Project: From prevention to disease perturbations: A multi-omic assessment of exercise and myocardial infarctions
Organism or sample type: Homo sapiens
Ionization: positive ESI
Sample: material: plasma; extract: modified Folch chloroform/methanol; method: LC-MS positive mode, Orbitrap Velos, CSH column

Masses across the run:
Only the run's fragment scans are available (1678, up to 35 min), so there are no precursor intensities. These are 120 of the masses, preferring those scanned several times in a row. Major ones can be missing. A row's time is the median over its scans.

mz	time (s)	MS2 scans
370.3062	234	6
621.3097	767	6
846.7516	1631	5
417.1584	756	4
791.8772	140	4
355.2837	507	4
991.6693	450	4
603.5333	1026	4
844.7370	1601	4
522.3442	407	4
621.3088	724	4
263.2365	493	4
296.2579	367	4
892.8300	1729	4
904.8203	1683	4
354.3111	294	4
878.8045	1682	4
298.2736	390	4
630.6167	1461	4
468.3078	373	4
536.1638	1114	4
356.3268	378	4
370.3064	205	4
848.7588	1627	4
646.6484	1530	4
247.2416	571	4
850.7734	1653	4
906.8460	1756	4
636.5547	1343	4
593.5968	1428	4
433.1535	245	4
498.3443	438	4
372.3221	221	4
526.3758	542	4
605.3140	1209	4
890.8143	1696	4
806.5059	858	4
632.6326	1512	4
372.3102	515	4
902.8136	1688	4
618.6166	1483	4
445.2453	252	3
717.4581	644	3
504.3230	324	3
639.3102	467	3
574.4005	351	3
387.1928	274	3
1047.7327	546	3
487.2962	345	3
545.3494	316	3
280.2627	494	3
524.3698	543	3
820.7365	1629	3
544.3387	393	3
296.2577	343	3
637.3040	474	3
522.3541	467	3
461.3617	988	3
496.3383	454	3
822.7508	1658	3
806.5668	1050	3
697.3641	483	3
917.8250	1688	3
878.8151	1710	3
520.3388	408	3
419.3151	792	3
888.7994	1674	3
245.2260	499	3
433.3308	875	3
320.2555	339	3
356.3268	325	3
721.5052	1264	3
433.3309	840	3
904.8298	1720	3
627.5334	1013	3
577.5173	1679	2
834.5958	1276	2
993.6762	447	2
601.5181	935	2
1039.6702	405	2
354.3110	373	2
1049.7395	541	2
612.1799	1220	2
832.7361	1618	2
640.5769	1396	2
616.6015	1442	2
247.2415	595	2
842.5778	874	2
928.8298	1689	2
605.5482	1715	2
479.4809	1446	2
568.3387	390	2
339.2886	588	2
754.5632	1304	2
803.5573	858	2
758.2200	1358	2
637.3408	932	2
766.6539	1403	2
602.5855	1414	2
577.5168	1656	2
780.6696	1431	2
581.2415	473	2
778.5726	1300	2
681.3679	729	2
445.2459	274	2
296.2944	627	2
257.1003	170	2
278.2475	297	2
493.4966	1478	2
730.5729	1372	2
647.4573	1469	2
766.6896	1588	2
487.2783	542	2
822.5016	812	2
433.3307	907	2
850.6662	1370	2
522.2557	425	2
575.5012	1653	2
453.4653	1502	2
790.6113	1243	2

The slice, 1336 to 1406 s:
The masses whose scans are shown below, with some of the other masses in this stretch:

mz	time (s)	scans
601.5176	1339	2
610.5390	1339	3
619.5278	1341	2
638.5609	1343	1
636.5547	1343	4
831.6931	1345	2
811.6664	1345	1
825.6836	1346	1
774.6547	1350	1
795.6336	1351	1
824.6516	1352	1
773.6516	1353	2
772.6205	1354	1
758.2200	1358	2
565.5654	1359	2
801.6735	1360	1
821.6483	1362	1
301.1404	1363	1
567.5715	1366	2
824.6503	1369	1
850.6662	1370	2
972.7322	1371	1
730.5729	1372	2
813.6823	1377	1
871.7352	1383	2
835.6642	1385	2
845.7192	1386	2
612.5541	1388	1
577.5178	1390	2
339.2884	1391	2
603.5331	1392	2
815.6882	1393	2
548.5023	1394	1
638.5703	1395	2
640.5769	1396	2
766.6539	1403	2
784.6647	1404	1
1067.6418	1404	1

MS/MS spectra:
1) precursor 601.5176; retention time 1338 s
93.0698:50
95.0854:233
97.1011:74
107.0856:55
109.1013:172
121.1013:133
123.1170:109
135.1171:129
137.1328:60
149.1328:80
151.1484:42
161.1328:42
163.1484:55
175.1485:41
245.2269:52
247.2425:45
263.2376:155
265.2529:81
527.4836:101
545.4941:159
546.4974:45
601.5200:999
Best ion formula, uncertain: C39H69O4+. (p = 0.85).
Peak assignments:
93.0698 C7H9+
95.0854 C7H11+
97.1011 C7H13+
107.0856 C8H11+
109.1013 C8H13+
121.1013 C9H13+
123.1170 C9H15+
135.1171 C10H15+
137.1328 C10H17+
149.1328 C11H17+
151.1484 C11H19+
161.1328 C12H17+
163.1484 C12H19+
175.1485 C13H19+
245.2269 C18H29+
247.2425 C18H31+
263.2376 C18H31O+
265.2529 C18H33O+
527.4836 C36H63O2+ (loss of C3H6O2)
545.4941 C36H65O3+ (loss of C3H4O)
601.5200 C39H69O4+ precursor

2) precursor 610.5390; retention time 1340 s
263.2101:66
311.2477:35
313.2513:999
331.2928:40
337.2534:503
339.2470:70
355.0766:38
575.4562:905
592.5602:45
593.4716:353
Composition C37H72NO5+; not identified further. This scan alone may not settle the call. Some main peaks are unassigned, so the spectrum may be mixed.

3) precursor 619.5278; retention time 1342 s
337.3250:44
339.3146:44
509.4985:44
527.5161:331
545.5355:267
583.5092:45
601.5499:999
Best ion formula, uncertain: C39H71O5+. This scan alone may not settle the call. Some main peaks are unassigned, so the spectrum may be mixed.

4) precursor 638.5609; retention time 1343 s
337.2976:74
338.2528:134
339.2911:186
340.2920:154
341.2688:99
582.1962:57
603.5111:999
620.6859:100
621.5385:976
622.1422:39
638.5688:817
Best ion formula, uncertain: C39H74NO5+. The selected precursor is its M+2 isotope peak.

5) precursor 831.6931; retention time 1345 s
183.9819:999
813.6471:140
Best ion formula, uncertain: C47H96N2O7P+. This scan alone may not settle the call. Some main peaks are unassigned, so the spectrum may be mixed.

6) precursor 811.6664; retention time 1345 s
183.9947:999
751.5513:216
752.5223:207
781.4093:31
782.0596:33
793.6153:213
Likely the lipid SM 42:3;O2 (C47H91N2O6P, [M+H]+). This scan alone may not settle the call. (p = 0.74)

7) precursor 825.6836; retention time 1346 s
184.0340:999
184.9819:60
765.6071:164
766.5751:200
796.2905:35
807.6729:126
Composition C48H94N2O6P+; not identified further. This scan alone may not settle the call. Some main peaks are unassigned, so the spectrum may be mixed.

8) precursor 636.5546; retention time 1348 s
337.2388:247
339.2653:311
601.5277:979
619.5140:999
Best ion formula, uncertain: C39H74NO5+.

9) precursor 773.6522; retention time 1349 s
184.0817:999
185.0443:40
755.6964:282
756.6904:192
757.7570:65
Best ion formula, uncertain: C44H90N2O6P+.

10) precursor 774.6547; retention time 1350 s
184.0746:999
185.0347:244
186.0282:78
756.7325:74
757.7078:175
Composition C44H90N2O6P+; not identified further. The selected precursor is its M+1 isotope peak.

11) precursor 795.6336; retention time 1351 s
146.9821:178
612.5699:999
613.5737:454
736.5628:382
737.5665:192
Ion C44H89N2NaO6P+, likely [M+Na]+ of C44H89N2O6P; structure open. (p = 0.78). Class: Sphingolipids.
Peak assignments:
146.9821 C2H5NaO4P+
736.5628 C41H80NNaO6P+ (loss of C3H9N)

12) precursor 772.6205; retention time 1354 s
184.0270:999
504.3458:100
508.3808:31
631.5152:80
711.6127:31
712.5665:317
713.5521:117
Best ion formula, uncertain: C44H87NO7P+. This scan alone may not settle the call.

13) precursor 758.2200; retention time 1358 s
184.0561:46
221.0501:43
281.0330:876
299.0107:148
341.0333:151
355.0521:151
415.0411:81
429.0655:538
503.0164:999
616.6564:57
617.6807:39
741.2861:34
Likely siloxane background ion. This scan alone may not settle the call. (p = 0.93)

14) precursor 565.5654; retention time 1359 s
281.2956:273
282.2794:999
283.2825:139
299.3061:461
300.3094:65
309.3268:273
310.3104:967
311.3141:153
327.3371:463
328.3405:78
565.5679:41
Likely N-[2-(hexadecanoylamino)ethyl]octadecanamide, CCCCCCCCCCCCCCCCCC(=O)NCCNC(=O)CCCCCCCCCCCCCCC or a close isomer (C36H72N2O2, [M+H]+). (p = 0.73). Class: Fatty Acyls.
Peak assignments:
281.2956 C18H37N2+
282.2794 C18H36NO+
299.3061 C18H39N2O+
309.3268 C20H41N2+
310.3104 C20H40NO+
327.3371 C20H43N2O+
565.5679 C36H73N2O2+ precursor

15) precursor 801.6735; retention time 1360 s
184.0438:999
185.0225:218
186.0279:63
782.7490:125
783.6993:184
Tentatively the lipid SM 41:2;O2 (C46H91N2O6P, [M+H]+). The selected precursor is its M+2 isotope peak. (p = 0.67)

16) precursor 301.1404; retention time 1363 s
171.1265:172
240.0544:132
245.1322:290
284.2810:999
Best ion formula, uncertain: C16H22NaO4+.

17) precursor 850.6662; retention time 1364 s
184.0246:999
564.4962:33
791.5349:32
Composition C50H93NO7P+; not identified further. This scan alone may not settle the call.

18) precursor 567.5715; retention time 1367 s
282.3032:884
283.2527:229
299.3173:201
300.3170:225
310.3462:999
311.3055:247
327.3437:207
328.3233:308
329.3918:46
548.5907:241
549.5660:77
Best ion formula, uncertain: C36H73N2O2+. The selected precursor is its M+2 isotope peak. (p = 0.64)

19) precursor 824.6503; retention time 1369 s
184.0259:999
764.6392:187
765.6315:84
Best ion formula, uncertain: C48H91NO7P+. This scan alone may not settle the call. Some main peaks are unassigned, so the spectrum may be mixed.

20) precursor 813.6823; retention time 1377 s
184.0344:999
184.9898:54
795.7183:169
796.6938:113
Best ion formula, uncertain: C47H94N2O6P+. This scan alone may not settle the call. Some main peaks are unassigned, so the spectrum may be mixed.

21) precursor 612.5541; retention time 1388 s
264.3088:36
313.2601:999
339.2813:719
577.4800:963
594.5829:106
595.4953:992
Best ion formula, uncertain: C37H74NO5+. This scan alone may not settle the call. Some main peaks are unassigned, so the spectrum may be mixed.

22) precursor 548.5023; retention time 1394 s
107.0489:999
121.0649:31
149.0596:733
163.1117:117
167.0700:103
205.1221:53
Likely Irganox 1076, CCCCCCCCCCCCCCCCCCOC(=O)CCc1cc(C(C)(C)C)c(O)c(C(C)(C)C)c1 or a close isomer (C35H62O3, [M+NH4]+). (p = 0.81). Class: Fatty Acyls.
Peak assignments:
107.0489 C7H7O+
149.0596 C9H9O2+
163.1117 C11H15O+
167.0700 C9H11O3+
205.1221 C13H17O2+

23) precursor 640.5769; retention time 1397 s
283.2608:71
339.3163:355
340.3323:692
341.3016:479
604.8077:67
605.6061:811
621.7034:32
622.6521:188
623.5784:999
Best ion formula, uncertain: C39H76NO5+. The selected precursor is its M+2 isotope peak.

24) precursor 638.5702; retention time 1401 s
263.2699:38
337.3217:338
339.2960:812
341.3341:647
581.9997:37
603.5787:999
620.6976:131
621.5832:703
Best ion formula, uncertain: C39H76NO5+. Some main peaks are unassigned, so the spectrum may be mixed.

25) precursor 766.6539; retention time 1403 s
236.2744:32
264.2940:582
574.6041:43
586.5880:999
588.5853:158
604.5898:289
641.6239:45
Best ion formula, uncertain: C46H88NO7+.

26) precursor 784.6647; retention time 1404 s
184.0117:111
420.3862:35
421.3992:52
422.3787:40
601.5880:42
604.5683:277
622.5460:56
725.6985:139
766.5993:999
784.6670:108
Best ion formula, uncertain: C46H90NO8+. This scan alone may not settle the call. Some main peaks are unassigned, so the spectrum may be mixed.

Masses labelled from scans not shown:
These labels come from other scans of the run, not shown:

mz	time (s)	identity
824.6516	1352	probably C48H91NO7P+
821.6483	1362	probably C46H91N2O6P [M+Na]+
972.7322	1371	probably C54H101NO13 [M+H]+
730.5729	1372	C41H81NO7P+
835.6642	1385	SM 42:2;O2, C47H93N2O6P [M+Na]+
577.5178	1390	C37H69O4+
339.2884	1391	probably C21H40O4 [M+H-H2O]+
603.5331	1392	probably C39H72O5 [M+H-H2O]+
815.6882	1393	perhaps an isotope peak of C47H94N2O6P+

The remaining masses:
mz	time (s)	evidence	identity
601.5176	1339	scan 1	tentatively C39H69O4+
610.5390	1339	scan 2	probably C37H72NO5+ (the spectrum may be mixed)
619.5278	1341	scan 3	tentatively C39H71O5+ (the spectrum may be mixed)
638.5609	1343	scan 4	perhaps an isotope peak of C39H74NO5+
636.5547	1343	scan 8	tentatively C39H74NO5+
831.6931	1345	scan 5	tentatively C47H96N2O7P+ (the spectrum may be mixed)
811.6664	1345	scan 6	likely SM 42:3;O2, C47H91N2O6P [M+H]+
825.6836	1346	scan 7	probably C48H94N2O6P+ (the spectrum may be mixed)
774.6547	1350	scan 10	perhaps an isotope peak of C44H90N2O6P+
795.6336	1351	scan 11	probably C44H89N2O6P [M+Na]+
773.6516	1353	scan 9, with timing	probably [M+H]+ of the molecule that gives 795.6336 (C44H89N2O6P)
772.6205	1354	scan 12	tentatively C44H87NO7P+
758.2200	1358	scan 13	probably a siloxane background ion
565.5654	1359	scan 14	likely N-[2-(hexadecanoylamino)ethyl]octadecanamide or an isomer, C36H72N2O2 [M+H]+, usually a lab contaminant
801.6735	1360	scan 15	perhaps an isotope peak of C46H92N2O6P+
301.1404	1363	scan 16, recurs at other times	tentatively C16H22NaO4+ (perhaps background, or a peak's tail)
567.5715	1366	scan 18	perhaps an isotope peak of C36H73N2O2+
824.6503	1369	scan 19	tentatively C48H91NO7P+ (the spectrum may be mixed)
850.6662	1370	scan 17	probably C50H93NO7P+
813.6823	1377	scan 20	tentatively C47H94N2O6P+ (the spectrum may be mixed)
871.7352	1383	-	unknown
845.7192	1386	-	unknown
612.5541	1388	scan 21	tentatively C37H74NO5+ (the spectrum may be mixed)
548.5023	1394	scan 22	likely Irganox 1076 or an isomer, C35H62O3 [M+NH4]+, usually a lab contaminant
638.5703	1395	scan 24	tentatively C39H76NO5+ (the spectrum may be mixed)
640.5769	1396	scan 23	perhaps an isotope peak of C39H76NO5+
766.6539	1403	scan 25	tentatively C46H88NO7+
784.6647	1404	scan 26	tentatively C46H90NO8+ (the spectrum may be mixed)
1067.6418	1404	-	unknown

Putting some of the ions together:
- At 1351 s, 2 masses probably come from one molecule, C44H89N2O6P: 795.6336 [M+Na]+ and 773.6516 [M+H]+.